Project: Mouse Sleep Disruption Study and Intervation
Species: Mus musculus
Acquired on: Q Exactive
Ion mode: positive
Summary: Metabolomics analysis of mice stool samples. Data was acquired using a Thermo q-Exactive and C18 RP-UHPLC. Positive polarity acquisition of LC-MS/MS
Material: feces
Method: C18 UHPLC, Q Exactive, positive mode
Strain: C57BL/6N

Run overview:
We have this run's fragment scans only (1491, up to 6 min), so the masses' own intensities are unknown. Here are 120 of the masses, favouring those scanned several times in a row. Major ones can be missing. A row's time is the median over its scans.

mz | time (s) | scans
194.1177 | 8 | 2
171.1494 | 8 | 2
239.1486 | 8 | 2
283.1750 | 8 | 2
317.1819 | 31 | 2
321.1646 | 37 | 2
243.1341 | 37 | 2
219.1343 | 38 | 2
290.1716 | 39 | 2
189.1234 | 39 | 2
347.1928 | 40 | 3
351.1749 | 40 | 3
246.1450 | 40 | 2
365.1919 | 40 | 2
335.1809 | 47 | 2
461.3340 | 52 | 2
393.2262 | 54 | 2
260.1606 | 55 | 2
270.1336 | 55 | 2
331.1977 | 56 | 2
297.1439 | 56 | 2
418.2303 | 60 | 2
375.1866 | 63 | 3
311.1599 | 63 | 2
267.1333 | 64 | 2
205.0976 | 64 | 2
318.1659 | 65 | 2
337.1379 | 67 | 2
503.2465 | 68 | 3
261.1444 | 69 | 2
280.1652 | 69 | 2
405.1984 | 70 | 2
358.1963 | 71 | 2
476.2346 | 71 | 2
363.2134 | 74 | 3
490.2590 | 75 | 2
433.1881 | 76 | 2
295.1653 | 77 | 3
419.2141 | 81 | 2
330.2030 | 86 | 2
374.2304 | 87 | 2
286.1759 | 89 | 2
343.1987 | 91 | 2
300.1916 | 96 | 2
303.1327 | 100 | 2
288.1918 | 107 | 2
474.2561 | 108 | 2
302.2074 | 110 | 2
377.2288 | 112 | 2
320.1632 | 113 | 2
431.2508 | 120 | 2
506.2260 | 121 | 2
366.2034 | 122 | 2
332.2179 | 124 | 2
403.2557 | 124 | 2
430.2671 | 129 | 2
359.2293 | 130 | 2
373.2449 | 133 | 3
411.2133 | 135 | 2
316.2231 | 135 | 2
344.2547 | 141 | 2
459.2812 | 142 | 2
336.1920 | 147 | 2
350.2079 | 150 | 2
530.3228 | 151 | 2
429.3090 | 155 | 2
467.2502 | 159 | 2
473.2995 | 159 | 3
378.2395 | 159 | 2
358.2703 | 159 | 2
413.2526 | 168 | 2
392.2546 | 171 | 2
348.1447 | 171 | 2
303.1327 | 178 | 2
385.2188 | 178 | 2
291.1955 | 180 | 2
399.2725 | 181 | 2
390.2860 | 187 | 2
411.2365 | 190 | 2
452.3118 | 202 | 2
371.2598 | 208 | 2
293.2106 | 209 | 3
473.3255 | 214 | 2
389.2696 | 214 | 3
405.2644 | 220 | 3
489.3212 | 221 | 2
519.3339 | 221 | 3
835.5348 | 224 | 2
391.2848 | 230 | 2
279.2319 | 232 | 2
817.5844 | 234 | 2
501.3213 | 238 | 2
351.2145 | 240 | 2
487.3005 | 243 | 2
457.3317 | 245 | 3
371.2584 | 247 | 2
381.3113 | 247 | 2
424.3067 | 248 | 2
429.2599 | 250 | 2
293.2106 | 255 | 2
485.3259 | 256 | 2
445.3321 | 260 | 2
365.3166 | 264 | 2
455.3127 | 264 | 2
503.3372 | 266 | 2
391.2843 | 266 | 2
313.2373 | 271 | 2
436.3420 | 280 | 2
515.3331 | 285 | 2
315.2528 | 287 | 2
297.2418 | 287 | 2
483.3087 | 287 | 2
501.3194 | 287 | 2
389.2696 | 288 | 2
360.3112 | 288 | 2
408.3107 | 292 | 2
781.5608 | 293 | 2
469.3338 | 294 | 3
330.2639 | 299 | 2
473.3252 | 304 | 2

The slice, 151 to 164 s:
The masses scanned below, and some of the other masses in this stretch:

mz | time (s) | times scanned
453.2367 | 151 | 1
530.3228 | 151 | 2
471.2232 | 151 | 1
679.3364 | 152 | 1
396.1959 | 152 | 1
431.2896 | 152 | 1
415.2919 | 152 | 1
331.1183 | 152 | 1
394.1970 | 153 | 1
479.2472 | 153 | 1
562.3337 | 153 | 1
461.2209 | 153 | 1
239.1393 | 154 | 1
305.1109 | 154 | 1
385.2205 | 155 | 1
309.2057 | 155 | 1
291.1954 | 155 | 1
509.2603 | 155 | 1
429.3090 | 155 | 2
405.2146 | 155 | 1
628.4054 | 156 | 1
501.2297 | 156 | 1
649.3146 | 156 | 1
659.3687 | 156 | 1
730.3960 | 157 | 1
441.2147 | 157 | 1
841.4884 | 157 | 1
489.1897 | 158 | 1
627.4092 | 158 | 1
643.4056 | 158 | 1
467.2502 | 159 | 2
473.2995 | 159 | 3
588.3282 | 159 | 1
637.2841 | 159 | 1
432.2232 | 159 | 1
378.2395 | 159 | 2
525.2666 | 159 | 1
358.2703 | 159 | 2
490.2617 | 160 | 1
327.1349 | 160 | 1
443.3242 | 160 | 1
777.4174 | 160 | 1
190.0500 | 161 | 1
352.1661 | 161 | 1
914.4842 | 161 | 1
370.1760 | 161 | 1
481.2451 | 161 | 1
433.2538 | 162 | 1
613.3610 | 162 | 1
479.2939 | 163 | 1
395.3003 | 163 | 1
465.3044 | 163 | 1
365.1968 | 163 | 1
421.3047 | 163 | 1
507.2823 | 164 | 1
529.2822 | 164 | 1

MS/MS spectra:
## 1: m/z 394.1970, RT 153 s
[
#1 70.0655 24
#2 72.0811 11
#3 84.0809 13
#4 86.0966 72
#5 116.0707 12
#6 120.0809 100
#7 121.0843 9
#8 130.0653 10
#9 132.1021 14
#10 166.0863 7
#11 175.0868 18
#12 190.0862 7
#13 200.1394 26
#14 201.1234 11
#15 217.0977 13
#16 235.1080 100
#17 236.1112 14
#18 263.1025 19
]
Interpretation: C19H28N3O6+; most likely C19H27N3O6 as [M+H]+. No structure assigned.
Peaks:
- 263.1025: C13H15N2O4+
- 235.1080: C12H15N2O3+
- 217.0977: C12H13N2O2+
- 201.1234: C9H17N2O3+
- 200.1394: C9H18N3O2+
- 190.0862: C11H12NO2+
- 175.0868: C10H11N2O+
- 166.0863: C9H12NO2+
- 132.1021: C6H14NO2+
- 130.0653: C9H8N+
- 116.0707: C5H10NO2+
- 86.0966: C5H12N+
- 84.0809: C5H10N+
- 72.0811: C4H10N+
- 70.0655: C4H8N+
Structure candidates for C19H27N3O6 [M+H]+, most likely first:
- 0.17 Asp-Phe-Ile, CCC(C)C(NC(=O)C(Cc1ccccc1)NC(=O)C(N)CC(=O)O)C(=O)O
- 0.04 Asp-Ile-Phe, CCC(C)C(NC(=O)C(N)CC(=O)O)C(=O)NC(Cc1ccccc1)C(=O)O
- 0.79 not listed

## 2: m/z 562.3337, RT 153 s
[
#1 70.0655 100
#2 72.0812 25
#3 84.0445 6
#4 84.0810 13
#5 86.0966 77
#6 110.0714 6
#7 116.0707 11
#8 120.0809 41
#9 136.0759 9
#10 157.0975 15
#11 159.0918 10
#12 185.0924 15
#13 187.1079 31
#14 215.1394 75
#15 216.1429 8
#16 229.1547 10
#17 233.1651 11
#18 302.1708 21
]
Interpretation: Ion formula probably C27H44N7O6+. This ion alone may not settle the call.
Peaks:
- 302.1708: C13H24N3O5+
- 233.1651: C14H21N2O+
- 229.1547: C11H21N2O3+
- 215.1394: C10H19N2O3+
- 187.1079: C8H15N2O3+
- 185.0924: C8H13N2O3+
- 159.0918: C10H11N2+
- 157.0975: C7H13N2O2+
- 136.0759: C8H10NO+
- 116.0707: C5H10NO2+
- 110.0714: C5H8N3+
- 86.0966: C5H12N+
- 84.0810: C5H10N+
- 84.0445: C4H6NO+
- 72.0812: C4H10N+
- 70.0655: C4H8N+

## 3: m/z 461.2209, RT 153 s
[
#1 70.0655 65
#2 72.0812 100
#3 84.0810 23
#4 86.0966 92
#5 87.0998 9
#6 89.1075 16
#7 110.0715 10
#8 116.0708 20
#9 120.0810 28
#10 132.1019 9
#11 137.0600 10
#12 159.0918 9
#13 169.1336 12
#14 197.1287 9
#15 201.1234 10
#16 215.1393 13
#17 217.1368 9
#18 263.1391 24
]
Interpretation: Fragments with one fitting formula: 159.0918 C10H11N2+, 116.0708 C5H10NO2+, 89.1075 C4H13N2+, 86.0966 C5H12N+, 84.0810 C5H10N+, 72.0812 C4H10N+, 70.0655 C4H8N+. Possible markers: 86.0966 (leucine or isoleucine immonium), 84.0810 (lysine or pipecolate immonium), 70.0655 (proline immonium). Tentative formulas, best first: C23H33N4O4S+, score 0.12.

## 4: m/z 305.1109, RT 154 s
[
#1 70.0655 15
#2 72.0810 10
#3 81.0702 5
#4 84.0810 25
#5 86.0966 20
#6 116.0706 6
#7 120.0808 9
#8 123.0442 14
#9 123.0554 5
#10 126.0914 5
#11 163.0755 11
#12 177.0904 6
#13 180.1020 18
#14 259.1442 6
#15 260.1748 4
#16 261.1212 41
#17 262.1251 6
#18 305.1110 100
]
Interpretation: Ion formula probably C13H18N2NaO5+.
Peaks:
- 305.1110: C13H18N2NaO5+ (precursor)
- 261.1212: C12H18N2NaO3+
- 180.1020: C10H14NO2+
- 177.0904: C11H13O2+
- 163.0755: C10H11O2+
- 126.0914: C7H12NO+
- 123.0554: C6H7N2O+
- 123.0442: C7H7O2+
- 116.0706: C5H10NO2+
- 86.0966: C5H12N+
- 84.0810: C5H10N+
- 81.0702: C6H9+
- 72.0810: C4H10N+
- 70.0655: C4H8N+

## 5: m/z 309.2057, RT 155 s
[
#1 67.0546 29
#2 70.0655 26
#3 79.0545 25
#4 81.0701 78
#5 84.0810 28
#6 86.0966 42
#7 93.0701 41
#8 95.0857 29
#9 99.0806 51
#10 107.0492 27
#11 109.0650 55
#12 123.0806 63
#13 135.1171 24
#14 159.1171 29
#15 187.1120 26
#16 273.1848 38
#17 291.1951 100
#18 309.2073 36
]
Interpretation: Mass differences fit H2O to 291.1951, 2 H2O to 273.1848. Fragments with one fitting formula: 159.1171 C12H15+, 135.1171 C10H15+, 123.0806 C8H11O+, 109.0650 C7H9O+, 99.0806 C6H11O+, 95.0857 C7H11+, 93.0701 C7H9+, 86.0966 C5H12N+, 84.0810 C5H10N+, 81.0701 C6H9+, 79.0545 C6H7+, 70.0655 C4H8N+, 67.0546 C5H7+. Possible markers: 86.0966 (leucine or isoleucine immonium), 84.0810 (lysine or pipecolate immonium), 70.0655 (proline immonium).

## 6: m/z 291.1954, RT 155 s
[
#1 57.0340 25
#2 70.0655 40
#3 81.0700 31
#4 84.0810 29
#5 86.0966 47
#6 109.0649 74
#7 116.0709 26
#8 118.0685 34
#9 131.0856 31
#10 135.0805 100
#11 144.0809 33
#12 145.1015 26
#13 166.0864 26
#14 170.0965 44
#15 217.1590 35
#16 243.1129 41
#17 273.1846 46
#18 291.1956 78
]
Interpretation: Mass differences fit H2O to 273.1846. Fragments with one fitting formula: 145.1015 C11H13+, 131.0856 C10H11+, 109.0649 C7H9O+, 86.0966 C5H12N+, 84.0810 C5H10N+, 81.0700 C6H9+, 70.0655 C4H8N+, 57.0340 C3H5O+. Possible markers: 86.0966 (leucine or isoleucine immonium), 84.0810 (lysine or pipecolate immonium), 70.0655 (proline immonium).

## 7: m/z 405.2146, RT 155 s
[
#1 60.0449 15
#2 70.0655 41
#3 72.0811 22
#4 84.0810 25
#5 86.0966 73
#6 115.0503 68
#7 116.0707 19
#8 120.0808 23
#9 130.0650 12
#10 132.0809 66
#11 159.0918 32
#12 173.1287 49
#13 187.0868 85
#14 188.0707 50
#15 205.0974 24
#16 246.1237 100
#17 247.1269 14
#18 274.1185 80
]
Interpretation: C20H29N4O5+; most likely C20H28N4O5 as [M+H]+. No structure assigned.
Peaks:
- 274.1185: C14H16N3O3+
- 246.1237: C13H16N3O2+
- 205.0974: C11H13N2O2+
- 188.0707: C11H10NO2+
- 187.0868: C11H11N2O+
- 173.1287: C8H17N2O2+
- 159.0918: C10H11N2+
- 132.0809: C9H10N+
- 130.0650: C9H8N+
- 116.0707: C5H10NO2+
- 115.0503: C4H7N2O2+
- 86.0966: C5H12N+
- 84.0810: C5H10N+
- 72.0811: C4H10N+
- 70.0655: C4H8N+
- 60.0449: C2H6NO+
Structure candidates for C20H28N4O5 [M+H]+, most likely first:
- 0.22 CCC(C)C(NC(=O)C(Cc1c[nH]c2ccccc12)NC(=O)C(N)CO)C(=O)O
- 0.09 CC(C)CC(NC(=O)C(Cc1c[nH]c2ccccc12)NC(=O)C(N)CO)C(=O)O
- 0.69 not listed

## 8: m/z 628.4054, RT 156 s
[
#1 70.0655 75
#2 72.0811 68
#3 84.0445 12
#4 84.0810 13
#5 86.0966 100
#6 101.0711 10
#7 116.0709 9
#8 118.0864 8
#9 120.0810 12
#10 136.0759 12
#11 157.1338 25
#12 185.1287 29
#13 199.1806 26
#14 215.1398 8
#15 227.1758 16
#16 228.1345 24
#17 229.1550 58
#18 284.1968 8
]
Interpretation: C29H54N7O8+; most likely C29H53N7O8 as [M+H]+. No structure assigned. A better scan would help confirm this.
Peaks:
- 284.1968: C14H26N3O3+
- 229.1550: C11H21N2O3+
- 228.1345: C10H18N3O3+
- 227.1758: C12H23N2O2+
- 215.1398: C10H19N2O3+
- 199.1806: C11H23N2O+
- 185.1287: C9H17N2O2+
- 157.1338: C8H17N2O+
- 136.0759: C8H10NO+
- 118.0864: C5H12NO2+
- 116.0709: C5H10NO2+
- 101.0711: C4H9N2O+
- 86.0966: C5H12N+
- 84.0810: C5H10N+
- 84.0445: C4H6NO+
- 72.0811: C4H10N+
- 70.0655: C4H8N+

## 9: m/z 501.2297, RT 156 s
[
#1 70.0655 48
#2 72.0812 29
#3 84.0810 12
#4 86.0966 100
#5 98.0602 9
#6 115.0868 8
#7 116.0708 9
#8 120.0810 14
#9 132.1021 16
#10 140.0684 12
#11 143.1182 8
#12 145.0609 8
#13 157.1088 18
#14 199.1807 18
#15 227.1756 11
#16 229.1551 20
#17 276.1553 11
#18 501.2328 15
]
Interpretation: Fragments with one fitting formula: 145.0609 C5H9N2O3+, 143.1182 C7H15N2O+, 132.1021 C6H14NO2+, 116.0708 C5H10NO2+, 115.0868 C5H11N2O+, 98.0602 C5H8NO+, 86.0966 C5H12N+, 84.0810 C5H10N+, 72.0812 C4H10N+, 70.0655 C4H8N+. Possible markers: 86.0966 (leucine or isoleucine immonium), 70.0655 (proline immonium).

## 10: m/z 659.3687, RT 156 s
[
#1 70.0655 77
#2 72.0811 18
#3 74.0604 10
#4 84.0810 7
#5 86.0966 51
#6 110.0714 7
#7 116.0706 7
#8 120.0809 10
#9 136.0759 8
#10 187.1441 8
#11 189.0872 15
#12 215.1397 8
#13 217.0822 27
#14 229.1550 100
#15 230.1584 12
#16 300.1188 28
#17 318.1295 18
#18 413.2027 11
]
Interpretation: Fragments with one fitting formula: 136.0759 C8H10NO+, 116.0706 C5H10NO2+, 86.0966 C5H12N+, 84.0810 C5H10N+, 74.0604 C3H8NO+, 72.0811 C4H10N+, 70.0655 C4H8N+. Possible markers: 86.0966 (leucine or isoleucine immonium), 70.0655 (proline immonium).

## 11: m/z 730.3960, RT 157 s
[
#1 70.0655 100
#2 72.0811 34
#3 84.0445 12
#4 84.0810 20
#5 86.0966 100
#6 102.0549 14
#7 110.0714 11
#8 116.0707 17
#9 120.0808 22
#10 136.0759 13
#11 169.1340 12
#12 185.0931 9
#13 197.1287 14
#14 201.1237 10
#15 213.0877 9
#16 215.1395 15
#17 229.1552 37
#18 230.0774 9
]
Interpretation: Fragments with one fitting formula: 169.1340 C9H17N2O+, 136.0759 C8H10NO+, 116.0707 C5H10NO2+, 102.0549 C4H8NO2+, 86.0966 C5H12N+, 84.0810 C5H10N+, 84.0445 C4H6NO+, 72.0811 C4H10N+, 70.0655 C4H8N+. Possible markers: 86.0966 (leucine or isoleucine immonium), 84.0810 (lysine or pipecolate immonium), 70.0655 (proline immonium).

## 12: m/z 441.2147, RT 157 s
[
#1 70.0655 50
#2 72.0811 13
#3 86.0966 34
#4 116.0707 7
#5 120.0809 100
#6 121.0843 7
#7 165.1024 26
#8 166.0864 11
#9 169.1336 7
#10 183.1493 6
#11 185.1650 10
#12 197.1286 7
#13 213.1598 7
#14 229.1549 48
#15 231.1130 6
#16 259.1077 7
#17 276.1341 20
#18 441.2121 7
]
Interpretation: [M+H]+ of C23H28N4O5; probably Phe-Gln-Phe, NC(=O)CCC(NC(=O)C(N)Cc1ccccc1)C(=O)NC(Cc1ccccc1)C(=O)O or a near isomer.
Peaks:
- 441.2121: C23H29N4O5+ (precursor)
- 276.1341: C14H18N3O3+
- 259.1077: C14H15N2O3+
- 231.1130: C13H15N2O2+
- 229.1549: C11H21N2O3+
- 213.1598: C11H21N2O2+
- 197.1286: C10H17N2O2+
- 185.1650: C10H21N2O+
- 183.1493: C10H19N2O+
- 169.1336: C9H17N2O+
- 166.0864: C9H12NO2+
- 165.1024: C9H13N2O+
- 116.0707: C5H10NO2+
- 86.0966: C5H12N+
- 72.0811: C4H10N+
- 70.0655: C4H8N+

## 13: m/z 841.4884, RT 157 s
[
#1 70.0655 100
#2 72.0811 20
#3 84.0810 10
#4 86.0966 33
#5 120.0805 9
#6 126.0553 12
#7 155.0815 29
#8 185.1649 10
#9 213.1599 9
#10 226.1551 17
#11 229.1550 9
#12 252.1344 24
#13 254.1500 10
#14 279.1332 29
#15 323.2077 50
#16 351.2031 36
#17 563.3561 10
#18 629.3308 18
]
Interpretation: C42H65N8O10+; most likely C42H64N8O10 as [M+H]+. No structure assigned.
Peaks:
- 279.1332: C14H19N2O4+
- 254.1500: C12H20N3O3+
- 252.1344: C12H18N3O3+
- 229.1550: C11H21N2O3+
- 226.1551: C11H20N3O2+
- 213.1599: C11H21N2O2+
- 185.1649: C10H21N2O+
- 155.0815: C7H11N2O2+
- 126.0553: C6H8NO2+
- 86.0966: C5H12N+
- 84.0810: C5H10N+
- 72.0811: C4H10N+
- 70.0655: C4H8N+

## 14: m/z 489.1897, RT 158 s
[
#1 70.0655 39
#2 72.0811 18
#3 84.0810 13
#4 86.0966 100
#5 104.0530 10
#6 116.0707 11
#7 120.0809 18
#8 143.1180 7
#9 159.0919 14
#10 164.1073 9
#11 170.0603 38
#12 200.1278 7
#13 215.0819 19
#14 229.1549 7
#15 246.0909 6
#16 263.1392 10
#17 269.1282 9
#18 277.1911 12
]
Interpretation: Fragments with one fitting formula: 164.1073 C10H14NO+, 159.0919 C10H11N2+, 116.0707 C5H10NO2+, 86.0966 C5H12N+, 84.0810 C5H10N+, 72.0811 C4H10N+, 70.0655 C4H8N+. Possible markers: 86.0966 (leucine or isoleucine immonium), 70.0655 (proline immonium). Tentative formulas, best first: C21H33N2O9S+, score 0.30.

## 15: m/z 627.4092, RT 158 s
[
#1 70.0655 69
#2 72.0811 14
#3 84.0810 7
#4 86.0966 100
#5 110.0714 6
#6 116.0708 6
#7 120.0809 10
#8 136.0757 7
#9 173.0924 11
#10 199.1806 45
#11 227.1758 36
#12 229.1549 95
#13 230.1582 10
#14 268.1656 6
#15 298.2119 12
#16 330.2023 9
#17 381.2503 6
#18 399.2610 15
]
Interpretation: Ion formula probably C30H55N6O8+.
Peaks:
- 399.2610: C19H35N4O5+
- 330.2023: C15H28N3O5+
- 298.2119: C15H28N3O3+
- 268.1656: C13H22N3O3+
- 229.1549: C11H21N2O3+
- 227.1758: C12H23N2O2+
- 199.1806: C11H23N2O+
- 173.0924: C7H13N2O3+
- 136.0757: C8H10NO+
- 116.0708: C5H10NO2+
- 110.0714: C5H8N3+
- 86.0966: C5H12N+
- 84.0810: C5H10N+
- 72.0811: C4H10N+
- 70.0655: C4H8N+

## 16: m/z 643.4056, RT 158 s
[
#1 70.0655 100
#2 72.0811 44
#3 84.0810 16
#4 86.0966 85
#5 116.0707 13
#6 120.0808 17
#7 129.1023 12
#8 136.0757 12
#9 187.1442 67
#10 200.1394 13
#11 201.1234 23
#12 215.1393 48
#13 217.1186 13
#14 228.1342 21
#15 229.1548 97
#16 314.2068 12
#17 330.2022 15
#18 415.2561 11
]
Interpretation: C30H55N6O9+; most likely C30H54N6O9 as [M+H]+. No structure assigned.
Peaks:
- 415.2561: C19H35N4O6+
- 330.2022: C15H28N3O5+
- 314.2068: C15H28N3O4+
- 229.1548: C11H21N2O3+
- 228.1342: C10H18N3O3+
- 215.1393: C10H19N2O3+
- 201.1234: C9H17N2O3+
- 200.1394: C9H18N3O2+
- 187.1442: C9H19N2O2+
- 136.0757: C8H10NO+
- 129.1023: C6H13N2O+
- 116.0707: C5H10NO2+
- 86.0966: C5H12N+
- 84.0810: C5H10N+
- 72.0811: C4H10N+
- 70.0655: C4H8N+

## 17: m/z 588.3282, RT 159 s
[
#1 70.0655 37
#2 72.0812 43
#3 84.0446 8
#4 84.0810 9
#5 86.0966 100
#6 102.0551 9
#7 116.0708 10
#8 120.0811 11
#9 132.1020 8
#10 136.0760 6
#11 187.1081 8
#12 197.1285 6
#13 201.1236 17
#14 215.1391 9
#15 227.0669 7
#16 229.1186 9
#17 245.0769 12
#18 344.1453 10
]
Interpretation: Fragments with one fitting formula: 136.0760 C8H10NO+, 116.0708 C5H10NO2+, 102.0551 C4H8NO2+, 86.0966 C5H12N+, 84.0810 C5H10N+, 84.0446 C4H6NO+, 72.0812 C4H10N+, 70.0655 C4H8N+. Possible markers: 86.0966 (leucine or isoleucine immonium), 70.0655 (proline immonium). Tentative formulas, best first: C31H46N3O8+, score 0.10.

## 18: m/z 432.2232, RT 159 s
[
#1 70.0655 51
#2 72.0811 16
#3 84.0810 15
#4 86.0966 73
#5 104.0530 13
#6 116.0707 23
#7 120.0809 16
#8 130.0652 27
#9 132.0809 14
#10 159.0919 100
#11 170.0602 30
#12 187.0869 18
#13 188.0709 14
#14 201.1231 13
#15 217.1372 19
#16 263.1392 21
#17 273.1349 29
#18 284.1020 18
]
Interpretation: [M+H]+ of C21H29N5O5; a weak lead is CCC(C)C(NC(=O)C(CC(N)=O)NC(=O)C(N)Cc1c[nH]c2ccccc12)C(=O)O or something close to it.
Peaks:
- 284.1020: C15H14N3O3+
- 273.1349: C14H17N4O2+
- 263.1392: C14H19N2O3+
- 201.1231: C9H17N2O3+
- 188.0709: C11H10NO2+
- 187.0869: C11H11N2O+
- 170.0602: C11H8NO+
- 159.0919: C10H11N2+
- 132.0809: C9H10N+
- 130.0652: C9H8N+
- 116.0707: C5H10NO2+
- 86.0966: C5H12N+
- 84.0810: C5H10N+
- 72.0811: C4H10N+
- 70.0655: C4H8N+

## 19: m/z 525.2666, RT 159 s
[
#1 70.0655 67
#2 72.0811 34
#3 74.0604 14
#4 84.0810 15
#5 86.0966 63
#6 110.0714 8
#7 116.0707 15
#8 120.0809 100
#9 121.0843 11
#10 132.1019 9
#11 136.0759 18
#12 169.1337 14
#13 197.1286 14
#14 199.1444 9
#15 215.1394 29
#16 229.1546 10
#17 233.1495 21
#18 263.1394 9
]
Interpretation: Fragments with one fitting formula: 136.0759 C8H10NO+, 116.0707 C5H10NO2+, 86.0966 C5H12N+, 84.0810 C5H10N+, 74.0604 C3H8NO+, 72.0811 C4H10N+, 70.0655 C4H8N+. Possible markers: 136.0759 (tyrosine immonium), 86.0966 (leucine or isoleucine immonium), 84.0810 (lysine or pipecolate immonium). Tentative formulas, best first: C22H41N2O12+, score 0.20.

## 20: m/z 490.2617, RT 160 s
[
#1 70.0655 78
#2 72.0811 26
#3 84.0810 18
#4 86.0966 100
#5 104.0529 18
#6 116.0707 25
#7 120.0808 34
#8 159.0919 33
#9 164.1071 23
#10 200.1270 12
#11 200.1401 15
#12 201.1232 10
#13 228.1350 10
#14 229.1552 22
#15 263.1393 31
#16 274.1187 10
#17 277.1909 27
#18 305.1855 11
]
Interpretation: Fragments with one fitting formula: 159.0919 C10H11N2+, 116.0707 C5H10NO2+, 86.0966 C5H12N+, 84.0810 C5H10N+, 72.0811 C4H10N+, 70.0655 C4H8N+. Possible markers: 159.0919 (tryptophan immonium), 86.0966 (leucine or isoleucine immonium), 84.0810 (lysine or pipecolate immonium).

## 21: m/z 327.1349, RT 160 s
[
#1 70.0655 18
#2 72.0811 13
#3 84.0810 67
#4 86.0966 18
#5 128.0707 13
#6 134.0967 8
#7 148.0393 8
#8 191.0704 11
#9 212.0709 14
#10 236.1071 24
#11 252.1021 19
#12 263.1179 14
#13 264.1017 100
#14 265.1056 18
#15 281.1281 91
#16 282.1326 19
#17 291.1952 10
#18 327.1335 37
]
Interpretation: C18H19N2O4+; most likely C18H18N2O4 as [M+H]+. No structure assigned.
Peaks:
- 327.1335: C18H19N2O4+ (precursor)
- 281.1281: C17H17N2O2+
- 264.1017: C17H14NO2+
- 263.1179: C17H15N2O+
- 252.1021: C16H14NO2+
- 236.1071: C16H14NO+
- 212.0709: C13H10NO2+
- 191.0704: C11H11O3+
- 148.0393: C8H6NO2+
- 134.0967: C9H12N+
- 128.0707: C6H10NO2+
- 86.0966: C5H12N+
- 84.0810: C5H10N+
- 72.0811: C4H10N+
- 70.0655: C4H8N+
Structure candidates for C18H18N2O4 [M+H]+, most likely first:
- 0.18 NC(CCCCN1C(=O)c2cccc3cccc(c23)C1=O)C(=O)O (in silico)
- 0.82 not listed

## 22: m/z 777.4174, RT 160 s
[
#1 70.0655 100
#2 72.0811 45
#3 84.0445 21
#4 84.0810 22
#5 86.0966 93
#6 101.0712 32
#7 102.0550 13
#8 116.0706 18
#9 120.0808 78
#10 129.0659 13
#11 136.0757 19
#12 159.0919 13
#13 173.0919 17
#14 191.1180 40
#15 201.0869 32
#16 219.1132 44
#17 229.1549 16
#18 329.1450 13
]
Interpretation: Ion formula probably C36H57N8O11+.
Peaks:
- 229.1549: C11H21N2O3+
- 219.1132: C12H15N2O2+
- 201.0869: C8H13N2O4+
- 191.1180: C11H15N2O+
- 173.0919: C7H13N2O3+
- 159.0919: C10H11N2+
- 136.0757: C8H10NO+
- 129.0659: C5H9N2O2+
- 116.0706: C5H10NO2+
- 102.0550: C4H8NO2+
- 101.0712: C4H9N2O+
- 86.0966: C5H12N+
- 84.0810: C5H10N+
- 84.0445: C4H6NO+
- 72.0811: C4H10N+
- 70.0655: C4H8N+

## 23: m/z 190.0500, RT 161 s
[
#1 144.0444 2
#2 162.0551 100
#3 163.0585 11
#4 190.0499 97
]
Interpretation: Likely Kynurenic acid, O=C(O)c1cc(=O)c2ccccc2[nH]1 (C10H7NO3, [M+H]+).
Peaks:
- 190.0499: C10H8NO3+ (precursor)
- 162.0551: C9H8NO2+
Structure candidates for C10H7NO3 [M+H]+, most likely first:
- 0.71 Kynurenic acid, O=C(O)c1cc(=O)c2ccccc2[nH]1
- 0.05 8-hydroxy-2-quinolinecarboxylic acid, O=C(O)c1ccc2cccc(O)c2n1
- 0.24 not listed

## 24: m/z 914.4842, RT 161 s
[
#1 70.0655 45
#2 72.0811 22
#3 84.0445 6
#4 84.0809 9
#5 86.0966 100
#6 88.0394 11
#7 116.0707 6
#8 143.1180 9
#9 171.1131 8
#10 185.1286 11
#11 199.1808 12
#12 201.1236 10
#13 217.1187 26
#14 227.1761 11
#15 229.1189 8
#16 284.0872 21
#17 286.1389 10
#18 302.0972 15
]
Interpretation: Ion formula probably C40H68N9O15+.
Peaks:
- 284.0872: C11H14N3O6+
- 227.1761: C12H23N2O2+
- 201.1236: C9H17N2O3+
- 199.1808: C11H23N2O+
- 185.1286: C9H17N2O2+
- 171.1131: C8H15N2O2+
- 143.1180: C7H15N2O+
- 116.0707: C5H10NO2+
- 88.0394: C3H6NO2+
- 86.0966: C5H12N+
- 84.0809: C5H10N+
- 84.0445: C4H6NO+
- 72.0811: C4H10N+
- 70.0655: C4H8N+

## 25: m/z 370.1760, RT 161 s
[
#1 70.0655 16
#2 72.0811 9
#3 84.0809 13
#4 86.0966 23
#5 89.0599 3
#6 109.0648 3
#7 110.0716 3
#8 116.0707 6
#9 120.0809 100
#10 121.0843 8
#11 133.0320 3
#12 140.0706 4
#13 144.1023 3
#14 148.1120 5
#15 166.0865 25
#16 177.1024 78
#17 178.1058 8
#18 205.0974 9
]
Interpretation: [M+H]+ of C20H23N3O4; a weak lead is Gly-Phe-Phe, NCC(=O)NC(Cc1ccccc1)C(=O)NC(Cc1ccccc1)C(=O)O or something close to it.
Peaks:
- 205.0974: C11H13N2O2+
- 177.1024: C10H13N2O+
- 166.0865: C9H12NO2+
- 148.1120: C10H14N+
- 140.0706: C7H10NO2+
- 116.0707: C5H10NO2+
- 86.0966: C5H12N+
- 84.0809: C5H10N+
- 72.0811: C4H10N+
- 70.0655: C4H8N+

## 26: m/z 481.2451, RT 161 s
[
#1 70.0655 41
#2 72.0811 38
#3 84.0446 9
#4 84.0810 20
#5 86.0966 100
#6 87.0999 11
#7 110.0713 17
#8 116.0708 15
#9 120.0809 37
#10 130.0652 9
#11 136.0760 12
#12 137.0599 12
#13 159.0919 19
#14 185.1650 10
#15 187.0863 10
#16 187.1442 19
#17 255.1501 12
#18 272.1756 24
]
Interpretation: [M+H]+ of C26H32N4O5; a weak lead is CCC(C)C(NC(=O)C(N)Cc1c[nH]c2ccccc12)C(=O)NC(Cc1ccc(O)cc1)C(=O)O or something close to it.
Peaks:
- 272.1756: C16H22N3O+
- 255.1501: C16H19N2O+
- 187.1442: C9H19N2O2+
- 187.0863: C11H11N2O+
- 185.1650: C10H21N2O+
- 159.0919: C10H11N2+
- 137.0599: C8H9O2+
- 136.0760: C8H10NO+
- 130.0652: C9H8N+
- 116.0708: C5H10NO2+
- 110.0713: C5H8N3+
- 86.0966: C5H12N+
- 84.0810: C5H10N+
- 84.0446: C4H6NO+
- 72.0811: C4H10N+
- 70.0655: C4H8N+
Structure candidates for C26H32N4O5 [M+H]+, most likely first:
- 0.09 CCC(C)C(NC(=O)C(N)Cc1c[nH]c2ccccc12)C(=O)NC(Cc1ccc(O)cc1)C(=O)O
- 0.04 CC(C)CC(N)C(=O)NC(Cc1c[nH]c2ccccc12)C(=O)NC(Cc1ccc(O)cc1)C(=O)O
- 0.87 not listed

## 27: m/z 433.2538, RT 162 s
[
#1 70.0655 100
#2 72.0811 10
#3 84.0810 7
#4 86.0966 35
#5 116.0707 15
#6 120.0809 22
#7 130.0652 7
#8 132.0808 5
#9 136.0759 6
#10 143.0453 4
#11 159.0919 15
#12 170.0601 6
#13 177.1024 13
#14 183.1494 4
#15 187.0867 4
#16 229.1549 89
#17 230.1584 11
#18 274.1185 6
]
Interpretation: Fragments with one fitting formula: 159.0919 C10H11N2+, 136.0759 C8H10NO+, 132.0808 C9H10N+, 130.0652 C9H8N+, 116.0707 C5H10NO2+, 86.0966 C5H12N+, 84.0810 C5H10N+, 72.0811 C4H10N+, 70.0655 C4H8N+. Possible markers: 86.0966 (leucine or isoleucine immonium), 70.0655 (proline immonium). Tentative formulas, best first: C20H37N2O8+, score 0.35.

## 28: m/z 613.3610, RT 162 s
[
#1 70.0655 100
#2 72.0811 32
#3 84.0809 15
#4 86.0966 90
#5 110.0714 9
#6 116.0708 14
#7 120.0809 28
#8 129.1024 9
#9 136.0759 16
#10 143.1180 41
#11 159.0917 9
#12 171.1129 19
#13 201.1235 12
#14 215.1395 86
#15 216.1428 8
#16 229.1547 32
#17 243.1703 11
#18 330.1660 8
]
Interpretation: Fragments with one fitting formula: 159.0917 C10H11N2+, 136.0759 C8H10NO+, 116.0708 C5H10NO2+, 86.0966 C5H12N+, 84.0809 C5H10N+, 72.0811 C4H10N+, 70.0655 C4H8N+. Possible markers: 136.0759 (tyrosine immonium), 86.0966 (leucine or isoleucine immonium), 84.0809 (lysine or pipecolate immonium).

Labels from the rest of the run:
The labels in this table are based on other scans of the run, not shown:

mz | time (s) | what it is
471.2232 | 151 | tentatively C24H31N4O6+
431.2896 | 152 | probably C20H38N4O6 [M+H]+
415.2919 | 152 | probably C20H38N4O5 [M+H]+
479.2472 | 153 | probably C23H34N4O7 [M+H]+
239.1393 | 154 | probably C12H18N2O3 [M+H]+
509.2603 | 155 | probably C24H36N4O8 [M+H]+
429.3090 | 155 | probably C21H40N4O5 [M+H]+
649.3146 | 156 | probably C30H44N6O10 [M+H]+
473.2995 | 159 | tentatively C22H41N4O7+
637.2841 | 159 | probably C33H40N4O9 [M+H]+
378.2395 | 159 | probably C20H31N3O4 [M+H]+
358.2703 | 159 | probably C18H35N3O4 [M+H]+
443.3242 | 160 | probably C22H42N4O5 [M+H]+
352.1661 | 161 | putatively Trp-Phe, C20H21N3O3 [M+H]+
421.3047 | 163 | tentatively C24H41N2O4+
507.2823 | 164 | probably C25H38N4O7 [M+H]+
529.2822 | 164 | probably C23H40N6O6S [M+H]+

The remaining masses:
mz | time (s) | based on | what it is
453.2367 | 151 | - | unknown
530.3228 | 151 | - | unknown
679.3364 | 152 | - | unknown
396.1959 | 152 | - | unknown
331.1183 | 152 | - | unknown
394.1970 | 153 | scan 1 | probably C19H27N3O6 [M+H]+
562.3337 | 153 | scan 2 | tentatively C27H44N7O6+
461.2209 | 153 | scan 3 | unknown
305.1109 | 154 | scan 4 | tentatively C13H18N2NaO5+
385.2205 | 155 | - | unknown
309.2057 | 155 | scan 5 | unknown
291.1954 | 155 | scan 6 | unknown
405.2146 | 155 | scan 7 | probably C20H28N4O5 [M+H]+
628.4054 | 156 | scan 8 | probably C29H53N7O8 [M+H]+
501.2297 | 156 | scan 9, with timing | probably [M+Na]+ of the molecule that gives 479.2472 (C23H34N4O7)
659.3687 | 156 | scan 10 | unknown
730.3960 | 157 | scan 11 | unknown
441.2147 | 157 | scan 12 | likely Phe-Gln-Phe or an isomer, C23H28N4O5 [M+H]+
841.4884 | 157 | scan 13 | probably C42H64N8O10 [M+H]+
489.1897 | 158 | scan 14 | unknown
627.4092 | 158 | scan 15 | tentatively C30H55N6O8+
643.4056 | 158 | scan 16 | probably C30H54N6O9 [M+H]+
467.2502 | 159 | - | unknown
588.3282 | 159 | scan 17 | unknown
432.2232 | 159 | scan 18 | tentatively CCC(C)C(NC(=O)C(CC(N)=O)NC(=O)C(N)Cc1c[nH]c2ccccc12)C(=O)O or an isomer, C21H29N5O5 [M+H]+
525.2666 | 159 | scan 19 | unknown
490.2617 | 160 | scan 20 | unknown
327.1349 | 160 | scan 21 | probably C18H18N2O4 [M+H]+
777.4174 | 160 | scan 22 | tentatively C36H57N8O11+
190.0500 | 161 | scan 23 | likely Kynurenic acid, C10H7NO3 [M+H]+
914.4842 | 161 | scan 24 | tentatively C40H68N9O15+
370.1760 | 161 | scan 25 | tentatively Gly-Phe-Phe or an isomer, C20H23N3O4 [M+H]+
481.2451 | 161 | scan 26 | tentatively CCC(C)C(NC(=O)C(N)Cc1c[nH]c2ccccc12)C(=O)NC(Cc1ccc(O)cc1)C(=O)O or an isomer, C26H32N4O5 [M+H]+
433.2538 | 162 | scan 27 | unknown
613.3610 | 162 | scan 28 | unknown
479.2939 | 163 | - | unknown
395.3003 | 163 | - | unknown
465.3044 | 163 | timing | probably [M+Na]+ of the molecule that gives 443.3242 (C22H42N4O5)
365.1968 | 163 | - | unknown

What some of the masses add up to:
- At 153 s, 2 masses probably come from one molecule, C23H34N4O7: 479.2472 [M+H]+ and 501.2297 [M+Na]+.
- At 160 s, 2 masses probably come from one molecule, C22H42N4O5: 443.3242 [M+H]+ and 465.3044 [M+Na]+.